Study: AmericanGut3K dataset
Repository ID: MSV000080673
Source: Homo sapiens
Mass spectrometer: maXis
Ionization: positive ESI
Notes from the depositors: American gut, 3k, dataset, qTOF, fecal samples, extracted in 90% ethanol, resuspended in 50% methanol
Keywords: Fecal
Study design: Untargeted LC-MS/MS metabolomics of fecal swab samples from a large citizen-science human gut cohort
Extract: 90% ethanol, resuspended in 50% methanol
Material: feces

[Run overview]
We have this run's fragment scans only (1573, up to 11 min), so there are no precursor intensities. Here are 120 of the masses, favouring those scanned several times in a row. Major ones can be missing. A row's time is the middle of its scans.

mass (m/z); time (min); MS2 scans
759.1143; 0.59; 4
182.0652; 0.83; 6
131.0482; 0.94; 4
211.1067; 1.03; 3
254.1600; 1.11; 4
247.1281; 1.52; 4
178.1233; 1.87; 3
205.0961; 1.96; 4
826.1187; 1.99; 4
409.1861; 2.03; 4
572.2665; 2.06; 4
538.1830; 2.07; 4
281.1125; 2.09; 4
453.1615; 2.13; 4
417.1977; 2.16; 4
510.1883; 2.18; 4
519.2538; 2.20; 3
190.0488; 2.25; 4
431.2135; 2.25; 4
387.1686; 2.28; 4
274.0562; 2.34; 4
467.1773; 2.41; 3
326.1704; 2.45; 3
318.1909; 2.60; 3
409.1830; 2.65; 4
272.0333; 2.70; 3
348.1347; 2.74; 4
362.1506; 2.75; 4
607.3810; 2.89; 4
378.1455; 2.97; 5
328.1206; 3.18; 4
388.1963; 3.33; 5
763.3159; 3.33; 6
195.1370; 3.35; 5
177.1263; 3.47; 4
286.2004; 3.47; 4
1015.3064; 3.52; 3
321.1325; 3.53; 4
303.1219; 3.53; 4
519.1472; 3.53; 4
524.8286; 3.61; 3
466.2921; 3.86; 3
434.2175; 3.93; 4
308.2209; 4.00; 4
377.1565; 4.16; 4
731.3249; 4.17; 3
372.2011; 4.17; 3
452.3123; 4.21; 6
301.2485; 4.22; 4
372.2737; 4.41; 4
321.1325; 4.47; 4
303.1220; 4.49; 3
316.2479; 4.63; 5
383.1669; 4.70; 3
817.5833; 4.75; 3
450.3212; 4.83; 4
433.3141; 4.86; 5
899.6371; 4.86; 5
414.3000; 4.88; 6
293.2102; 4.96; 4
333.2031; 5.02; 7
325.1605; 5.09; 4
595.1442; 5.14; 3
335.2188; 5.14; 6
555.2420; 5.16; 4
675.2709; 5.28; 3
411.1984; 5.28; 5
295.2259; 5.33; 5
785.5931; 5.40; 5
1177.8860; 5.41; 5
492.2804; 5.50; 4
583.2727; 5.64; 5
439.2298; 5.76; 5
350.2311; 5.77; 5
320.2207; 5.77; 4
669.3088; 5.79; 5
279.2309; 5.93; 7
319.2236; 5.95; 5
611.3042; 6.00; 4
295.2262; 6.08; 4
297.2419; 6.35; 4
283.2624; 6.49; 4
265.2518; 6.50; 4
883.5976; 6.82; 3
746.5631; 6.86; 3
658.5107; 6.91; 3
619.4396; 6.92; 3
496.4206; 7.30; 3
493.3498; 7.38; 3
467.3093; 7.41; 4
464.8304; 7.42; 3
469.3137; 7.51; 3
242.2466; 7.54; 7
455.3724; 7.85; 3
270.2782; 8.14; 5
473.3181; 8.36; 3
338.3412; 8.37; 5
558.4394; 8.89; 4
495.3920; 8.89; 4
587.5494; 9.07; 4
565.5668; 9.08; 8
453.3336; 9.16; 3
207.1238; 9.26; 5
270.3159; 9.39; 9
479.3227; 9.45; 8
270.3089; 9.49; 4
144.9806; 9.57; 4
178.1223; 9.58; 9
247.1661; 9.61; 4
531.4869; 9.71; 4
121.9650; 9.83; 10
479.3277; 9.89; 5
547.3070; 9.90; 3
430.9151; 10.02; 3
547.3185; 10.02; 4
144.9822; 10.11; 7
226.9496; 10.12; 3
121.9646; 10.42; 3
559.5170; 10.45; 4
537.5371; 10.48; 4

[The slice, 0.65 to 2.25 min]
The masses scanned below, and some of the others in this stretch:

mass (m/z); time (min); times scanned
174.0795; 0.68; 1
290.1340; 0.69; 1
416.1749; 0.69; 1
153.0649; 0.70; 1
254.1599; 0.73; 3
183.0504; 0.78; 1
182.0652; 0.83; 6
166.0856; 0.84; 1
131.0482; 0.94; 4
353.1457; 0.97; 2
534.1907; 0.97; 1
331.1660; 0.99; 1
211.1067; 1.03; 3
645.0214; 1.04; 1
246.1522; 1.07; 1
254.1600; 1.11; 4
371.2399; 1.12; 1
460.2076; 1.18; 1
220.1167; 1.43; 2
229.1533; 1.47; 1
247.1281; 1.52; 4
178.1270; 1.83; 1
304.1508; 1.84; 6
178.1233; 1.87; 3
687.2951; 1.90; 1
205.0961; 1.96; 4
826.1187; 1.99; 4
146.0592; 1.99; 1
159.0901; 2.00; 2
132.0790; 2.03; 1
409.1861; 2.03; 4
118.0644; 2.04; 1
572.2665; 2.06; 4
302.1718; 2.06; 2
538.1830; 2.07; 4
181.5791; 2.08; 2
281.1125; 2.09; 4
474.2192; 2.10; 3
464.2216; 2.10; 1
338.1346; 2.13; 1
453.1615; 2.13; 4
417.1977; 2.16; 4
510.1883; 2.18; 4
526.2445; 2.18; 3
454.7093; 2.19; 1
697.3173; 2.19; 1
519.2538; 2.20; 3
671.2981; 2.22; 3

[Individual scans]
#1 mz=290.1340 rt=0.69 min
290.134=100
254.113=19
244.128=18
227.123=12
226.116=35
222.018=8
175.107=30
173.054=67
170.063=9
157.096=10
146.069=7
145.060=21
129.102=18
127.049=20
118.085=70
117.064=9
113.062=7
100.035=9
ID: Peaks explained: 226.116 C10H16N3O3+, 173.054 C6H9N2O4+, 118.085 C5H12NO2+. Ion C11H20N3O6+, likely [M+H]+ of C11H19N3O6; structure open.
Possible structures for C11H19N3O6 [M+H]+ (probability):
- Asp-Gly-Val, CC(C)C(NC(=O)CNC(=O)C(N)CC(=O)O)C(=O)O 49%
- none of these 51%

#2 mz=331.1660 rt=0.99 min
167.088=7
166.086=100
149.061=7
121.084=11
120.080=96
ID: Fragments: 166.086 C9H12NO2+, 120.080 C8H10N+. Composition C18H23N2O4+; not identified further. Likely class: Carboxylic acids and derivatives.

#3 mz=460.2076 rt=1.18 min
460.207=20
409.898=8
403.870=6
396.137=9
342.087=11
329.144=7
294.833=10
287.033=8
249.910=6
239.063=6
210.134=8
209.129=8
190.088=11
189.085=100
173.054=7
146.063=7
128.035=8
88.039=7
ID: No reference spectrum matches. No confident formula. Low-mass fragments fit 173.054 C6H9N2O4+, 88.039 C3H6NO2+.

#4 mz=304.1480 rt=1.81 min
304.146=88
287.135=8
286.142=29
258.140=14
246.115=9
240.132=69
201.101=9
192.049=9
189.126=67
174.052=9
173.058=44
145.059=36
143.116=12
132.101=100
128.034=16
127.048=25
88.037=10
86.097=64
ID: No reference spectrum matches. Formula candidates: C12H22N3O6+ 0.19. Precursor loses CH2O2 + H2O to 240.132. Low-mass fragments fit 145.059 C5H9N2O3+, 86.097 C5H12N+. Possible markers: 86.097 (leucine or isoleucine immonium).

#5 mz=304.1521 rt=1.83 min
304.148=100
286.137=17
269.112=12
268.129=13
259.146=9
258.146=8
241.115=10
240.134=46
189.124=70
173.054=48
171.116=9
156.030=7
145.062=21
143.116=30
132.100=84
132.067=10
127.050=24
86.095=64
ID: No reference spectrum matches. No confident formula. Low-mass fragments fit 171.116 C13H15+, 86.095 C5H12N+. Possible markers: 86.095 (leucine or isoleucine immonium).

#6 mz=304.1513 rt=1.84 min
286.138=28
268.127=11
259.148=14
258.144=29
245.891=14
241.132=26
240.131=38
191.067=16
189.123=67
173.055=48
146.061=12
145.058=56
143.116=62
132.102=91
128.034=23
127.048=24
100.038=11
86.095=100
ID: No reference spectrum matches. No confident formula. Precursor loses CH2O2 to 258.144. Low-mass fragments fit 132.102 C6H14NO2+, 128.034 C5H6NO3+.

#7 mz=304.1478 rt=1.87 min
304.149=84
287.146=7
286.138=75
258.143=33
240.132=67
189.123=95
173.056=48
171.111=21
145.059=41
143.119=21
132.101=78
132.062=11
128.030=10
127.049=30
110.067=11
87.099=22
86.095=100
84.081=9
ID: Assigned ions: 189.123 C8H17N2O3+, 132.101 C6H14NO2+, 86.095 C5H12N+. Ion C12H22N3O6+, likely [M+H]+ of C12H21N3O6; structure open. Likely class: Polypeptides.
Possible structures for C12H21N3O6 [M+H]+ (probability):
- Asp-Gly-Leu, CC(C)CC(NC(=O)CNC(=O)C(N)CC(=O)O)C(=O)O 16%
- Asp-Gly-Ile, CCC(C)C(NC(=O)CNC(=O)C(N)CC(=O)O)C(=O)O 9%
- none of these 75%

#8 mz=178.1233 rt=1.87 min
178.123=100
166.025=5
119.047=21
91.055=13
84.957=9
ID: Composition C11H16NO+; not identified further. This scan alone may not settle the call.

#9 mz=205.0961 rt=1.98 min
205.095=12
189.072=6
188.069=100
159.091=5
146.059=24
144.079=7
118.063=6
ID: Peaks explained: 188.069 C11H10NO2+, 159.091 C10H11N2+, 146.059 C9H8NO+, 144.079 C10H10N+. Level 2: Tryptophan | C11H12N2O2 | [M+H]+ | NC(Cc1c[nH]c2ccccc12)C(=O)O Alternative with the same formula: O=C(O)CNCc1c[nH]c2ccccc12. (Organoheterocyclic compounds / Indoles and derivatives)

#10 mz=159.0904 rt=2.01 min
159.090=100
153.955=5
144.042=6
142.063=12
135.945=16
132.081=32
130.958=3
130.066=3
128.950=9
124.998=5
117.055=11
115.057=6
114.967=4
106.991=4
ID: Ion formula probably C10H11N2+.

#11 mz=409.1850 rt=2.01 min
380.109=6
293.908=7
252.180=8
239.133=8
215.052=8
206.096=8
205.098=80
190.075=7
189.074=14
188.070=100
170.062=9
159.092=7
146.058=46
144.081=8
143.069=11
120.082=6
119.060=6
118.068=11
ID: Comes out with scan 9, and together they fit one molecule, C11H12N2O2, as [M+H]+ there and [2M+H]+ here. [2M+H]+ of C11H12N2O2; best candidate, uncertain: Tryptophan, NC(Cc1c[nH]c2ccccc12)C(=O)O. This ion alone may not settle the call.

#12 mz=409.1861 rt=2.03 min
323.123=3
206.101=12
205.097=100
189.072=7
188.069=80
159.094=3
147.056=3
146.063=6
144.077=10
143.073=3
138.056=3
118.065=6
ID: Appears at about the same time as scan 9, and together they fit one molecule, C11H12N2O2, as [M+H]+ there and [2M+H]+ here. So this ion is probably C22H25N4O4+.

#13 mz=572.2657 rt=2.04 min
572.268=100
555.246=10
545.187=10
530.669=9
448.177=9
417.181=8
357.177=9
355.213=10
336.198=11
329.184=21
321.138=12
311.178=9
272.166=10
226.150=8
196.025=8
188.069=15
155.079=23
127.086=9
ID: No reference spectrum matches. No confident formula. Low-mass fragments fit 127.086 C6H11N2O+.

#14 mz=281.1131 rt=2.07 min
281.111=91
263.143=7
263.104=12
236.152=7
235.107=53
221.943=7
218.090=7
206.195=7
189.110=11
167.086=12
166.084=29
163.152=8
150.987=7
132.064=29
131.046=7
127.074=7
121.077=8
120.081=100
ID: Assigned product ions: 235.107 C12H15N2O3+, 166.084 C9H12NO2+, 132.064 C5H10NO3+, 127.074 C7H11O2+, 120.081 C8H10N+. [M+H]+ of C13H16N2O5; a weak lead is Asp-Phe, NC(CC(=O)O)C(=O)NC(Cc1ccccc1)C(=O)O or something close to it. Likely class: Carboxylic acids and derivatives.
Possible structures for C13H16N2O5 [M+H]+ (probability):
- Asp-Phe, NC(CC(=O)O)C(=O)NC(Cc1ccccc1)C(=O)O 36%
- H-phe-asp-oh, NC(Cc1ccccc1)C(=O)NC(CC(=O)O)C(=O)O 24%
- beta-aspartyl-phenylalanine, NC(CC(=O)NC(Cc1ccccc1)C(=O)O)C(=O)O 7%
- O=C(O)NCCC(=O)NC(Cc1ccccc1)C(=O)O (in silico) 4%
- none of these 29%

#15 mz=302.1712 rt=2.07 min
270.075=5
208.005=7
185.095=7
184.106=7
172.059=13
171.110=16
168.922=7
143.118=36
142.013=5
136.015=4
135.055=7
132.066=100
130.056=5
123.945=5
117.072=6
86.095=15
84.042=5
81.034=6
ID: Assigned product ions: 143.118 C7H15N2O+, 132.066 C5H10NO3+, 86.095 C5H12N+. Ion formula probably C13H24N3O5+. Likely class: Carboxylic acids and derivatives.
Possible structures for C13H23N3O5 [M+H]+ (probability):
- CC(C)CC(NC(=O)CN)C(=O)N1CC(O)CC1C(=O)O 22%
- CCC(C)C(NC(=O)CN)C(=O)N1CC(O)CC1C(=O)O (in silico) 3%
- none of these 75%

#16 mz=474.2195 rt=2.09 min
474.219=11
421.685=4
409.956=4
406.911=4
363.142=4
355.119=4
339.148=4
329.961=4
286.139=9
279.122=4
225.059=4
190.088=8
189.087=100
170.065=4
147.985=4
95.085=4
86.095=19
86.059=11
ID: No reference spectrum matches. No confident formula. Low-mass fragments fit 86.095 C5H12N+, 86.059 C4H8NO+. Possible markers: 86.095 (leucine or isoleucine immonium).

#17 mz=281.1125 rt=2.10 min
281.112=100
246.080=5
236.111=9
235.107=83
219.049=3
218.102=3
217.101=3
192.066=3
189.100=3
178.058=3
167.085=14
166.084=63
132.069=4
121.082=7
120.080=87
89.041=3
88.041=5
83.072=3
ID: Ion C13H17N2O5+, likely [M+H]+ of C13H16N2O5; structure open. This scan alone may not settle the call.
Possible structures for C13H16N2O5 [M+H]+ (probability):
- beta-aspartyl-phenylalanine, NC(CC(=O)NC(Cc1ccccc1)C(=O)O)C(=O)O 21%
- Asp-Phe, NC(CC(=O)O)C(=O)NC(Cc1ccccc1)C(=O)O 5%
- H-phe-asp-oh, NC(Cc1ccccc1)C(=O)NC(CC(=O)O)C(=O)O 3%
- none of these 71%

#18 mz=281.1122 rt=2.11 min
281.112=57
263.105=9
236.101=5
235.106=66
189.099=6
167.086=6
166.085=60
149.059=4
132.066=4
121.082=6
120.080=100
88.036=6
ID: Fragments: 235.106 C12H15N2O3+, 120.080 C8H10N+. Composition C13H17N2O5+; not identified further.

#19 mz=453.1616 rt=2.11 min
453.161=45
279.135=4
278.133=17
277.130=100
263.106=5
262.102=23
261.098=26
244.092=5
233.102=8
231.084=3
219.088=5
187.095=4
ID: Ion C19H25N4O9+, likely [M+H]+ of C19H24N4O9; structure open. Likely class: Organooxygen compounds.

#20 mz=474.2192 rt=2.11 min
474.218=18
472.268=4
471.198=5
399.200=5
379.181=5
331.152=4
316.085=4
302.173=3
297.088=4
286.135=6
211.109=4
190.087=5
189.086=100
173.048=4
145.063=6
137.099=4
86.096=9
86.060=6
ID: Ion formula probably C19H32N5O9+. This scan alone may not settle the call.

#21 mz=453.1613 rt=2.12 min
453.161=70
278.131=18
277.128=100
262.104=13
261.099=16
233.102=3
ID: Fragments: 277.128 C13H17N4O3+, 261.099 C17H13N2O+. Ion C19H25N4O9+, likely [M+H]+ of C19H24N4O9; structure open. Likely class: Organooxygen compounds.

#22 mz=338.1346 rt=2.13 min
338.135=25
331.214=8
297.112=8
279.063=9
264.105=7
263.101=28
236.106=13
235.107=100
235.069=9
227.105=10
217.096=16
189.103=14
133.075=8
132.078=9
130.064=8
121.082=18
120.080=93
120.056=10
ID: Fragment formulas: 263.101 C13H15N2O4+, 235.107 C12H15N2O3+, 217.096 C12H13N2O2+, 133.075 C8H9N2+, 130.064 C9H8N+, 120.080 C8H10N+. Ion formula probably C15H20N3O6+.
Possible structures for C15H19N3O6 [M+H]+ (probability):
- Asp-Phe-Gly, NC(CC(=O)O)C(=O)NC(Cc1ccccc1)C(=O)NCC(=O)O 39%
- Phe-Asp-Gly, NC(Cc1ccccc1)C(=O)NC(CC(=O)O)C(=O)NCC(=O)O 15%
- none of these 46%

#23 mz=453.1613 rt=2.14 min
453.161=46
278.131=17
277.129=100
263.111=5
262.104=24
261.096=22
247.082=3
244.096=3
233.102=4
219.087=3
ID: Ion C19H25N4O9+, likely [M+H]+ of C19H24N4O9; structure open. Likely class: Organooxygen compounds.

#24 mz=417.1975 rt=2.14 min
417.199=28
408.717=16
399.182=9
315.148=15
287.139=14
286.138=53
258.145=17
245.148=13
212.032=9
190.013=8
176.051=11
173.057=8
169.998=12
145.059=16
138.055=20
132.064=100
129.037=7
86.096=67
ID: Peaks explained: 315.148 C9H23N4O8+, 286.138 C12H20N3O5+, 245.148 C11H21N2O4+, 145.059 C5H9N2O3+, 138.055 C7H8NO2+, 86.096 C5H12N+. Ion formula probably C17H29N4O8+.
Possible structures for C17H28N4O8 [M+H]+ (probability):
- CCC(C)C(NC(=O)C(CC(=O)O)NC(=O)CN)C(=O)N1CC(O)CC1C(=O)O (in silico) 20%
- none of these 80%

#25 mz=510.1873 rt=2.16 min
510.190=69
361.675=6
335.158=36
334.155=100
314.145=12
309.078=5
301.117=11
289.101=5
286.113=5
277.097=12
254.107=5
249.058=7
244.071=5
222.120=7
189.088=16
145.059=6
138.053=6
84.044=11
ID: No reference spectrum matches. No confident formula. Precursor loses C6H8O6 to 334.155. Low-mass fragments fit 84.044 C4H6NO+.

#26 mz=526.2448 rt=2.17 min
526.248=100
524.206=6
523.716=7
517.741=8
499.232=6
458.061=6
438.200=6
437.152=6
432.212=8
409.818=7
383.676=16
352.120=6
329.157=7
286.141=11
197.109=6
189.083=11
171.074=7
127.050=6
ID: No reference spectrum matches. No confident formula. Precursor loses HCN to 499.232.

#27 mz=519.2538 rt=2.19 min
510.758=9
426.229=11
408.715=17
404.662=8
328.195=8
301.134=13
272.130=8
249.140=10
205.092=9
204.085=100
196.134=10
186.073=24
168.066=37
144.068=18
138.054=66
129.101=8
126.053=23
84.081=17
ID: Ion C23H39N2O11+, likely [M+NH4]+ of C23H35NO11; structure open. Likely class: Organooxygen compounds.

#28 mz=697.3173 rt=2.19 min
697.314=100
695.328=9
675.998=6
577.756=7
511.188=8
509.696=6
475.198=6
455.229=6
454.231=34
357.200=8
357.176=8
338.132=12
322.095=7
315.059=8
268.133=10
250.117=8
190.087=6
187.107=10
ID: Ion formula probably C29H45N8O12+. This scan alone may not settle the call.

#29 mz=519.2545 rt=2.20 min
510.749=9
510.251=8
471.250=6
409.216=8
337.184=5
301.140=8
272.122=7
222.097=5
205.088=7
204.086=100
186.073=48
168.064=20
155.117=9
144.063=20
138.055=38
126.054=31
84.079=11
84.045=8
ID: Assigned ions: 204.086 C8H14NO5+, 138.055 C7H8NO2+. Ion formula probably C23H39N2O11+. Likely class: Organooxygen compounds.

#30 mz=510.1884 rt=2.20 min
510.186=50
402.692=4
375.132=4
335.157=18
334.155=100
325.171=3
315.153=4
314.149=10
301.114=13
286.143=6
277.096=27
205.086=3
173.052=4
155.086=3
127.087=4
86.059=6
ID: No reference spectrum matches. No confident formula. Precursor loses C6H8O6 to 334.155. Low-mass fragments fit 86.059 C4H8NO+.

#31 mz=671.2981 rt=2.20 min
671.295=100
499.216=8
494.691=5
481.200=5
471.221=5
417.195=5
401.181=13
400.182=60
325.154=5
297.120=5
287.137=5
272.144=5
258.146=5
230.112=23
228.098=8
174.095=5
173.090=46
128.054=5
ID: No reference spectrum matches. No confident formula. Low-mass fragments fit 173.090 C7H13N2O3+.

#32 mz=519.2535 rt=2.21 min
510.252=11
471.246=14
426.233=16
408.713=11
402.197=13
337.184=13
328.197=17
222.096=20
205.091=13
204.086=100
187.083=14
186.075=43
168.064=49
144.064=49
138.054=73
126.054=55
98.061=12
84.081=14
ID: Assigned ions: 204.086 C8H14NO5+, 138.054 C7H8NO2+. Ion formula probably C23H39N2O11+. Likely class: Organooxygen compounds.

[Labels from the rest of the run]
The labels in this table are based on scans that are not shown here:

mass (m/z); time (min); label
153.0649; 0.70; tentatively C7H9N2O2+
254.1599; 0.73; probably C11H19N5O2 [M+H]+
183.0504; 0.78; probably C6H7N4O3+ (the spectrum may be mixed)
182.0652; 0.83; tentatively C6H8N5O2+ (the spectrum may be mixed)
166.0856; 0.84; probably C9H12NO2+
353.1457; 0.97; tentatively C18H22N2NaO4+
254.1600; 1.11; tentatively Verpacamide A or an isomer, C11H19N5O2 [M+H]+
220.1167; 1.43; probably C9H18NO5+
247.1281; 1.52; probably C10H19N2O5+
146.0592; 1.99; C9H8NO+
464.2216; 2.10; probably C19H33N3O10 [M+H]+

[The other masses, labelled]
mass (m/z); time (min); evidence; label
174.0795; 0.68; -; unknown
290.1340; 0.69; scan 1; probably C11H19N3O6 [M+H]+
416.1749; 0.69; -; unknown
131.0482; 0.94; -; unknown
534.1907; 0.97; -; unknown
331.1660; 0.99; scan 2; C18H23N2O4+
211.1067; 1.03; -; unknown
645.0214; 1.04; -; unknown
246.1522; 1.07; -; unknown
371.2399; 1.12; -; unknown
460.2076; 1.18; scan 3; unknown
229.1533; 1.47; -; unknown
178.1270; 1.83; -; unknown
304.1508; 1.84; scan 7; probably C12H21N3O6 [M+H]+
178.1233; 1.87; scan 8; probably C11H16NO+
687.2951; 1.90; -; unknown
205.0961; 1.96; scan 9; putatively Tryptophan or an isomer, C11H12N2O2 [M+H]+
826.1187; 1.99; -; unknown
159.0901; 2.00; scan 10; tentatively C10H11N2+
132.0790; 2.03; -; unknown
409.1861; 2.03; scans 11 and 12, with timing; probably [2M+H]+ of the molecule that gives 205.0961 (putatively Tryptophan or an isomer)
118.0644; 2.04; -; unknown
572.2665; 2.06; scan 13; unknown
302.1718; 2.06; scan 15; tentatively C13H24N3O5+
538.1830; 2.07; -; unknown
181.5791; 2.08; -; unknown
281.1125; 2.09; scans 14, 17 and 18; tentatively Asp-Phe or an isomer, C13H16N2O5 [M+H]+
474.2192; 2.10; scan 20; tentatively C19H32N5O9+
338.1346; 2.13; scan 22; tentatively C15H20N3O6+
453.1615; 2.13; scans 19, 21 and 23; probably C19H24N4O9 [M+H]+
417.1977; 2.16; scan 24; tentatively C17H29N4O8+
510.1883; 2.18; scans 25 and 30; unknown
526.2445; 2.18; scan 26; unknown
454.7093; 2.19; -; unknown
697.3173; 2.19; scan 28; tentatively C29H45N8O12+
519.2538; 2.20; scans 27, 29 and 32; probably C23H35NO11 [M+NH4]+
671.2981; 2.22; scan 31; unknown

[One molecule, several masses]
- At 1.96 min, 2 masses probably come from one molecule, putatively Tryptophan or an isomer (C11H12N2O2): 205.0961 [M+H]+ and 409.1861 [2M+H]+.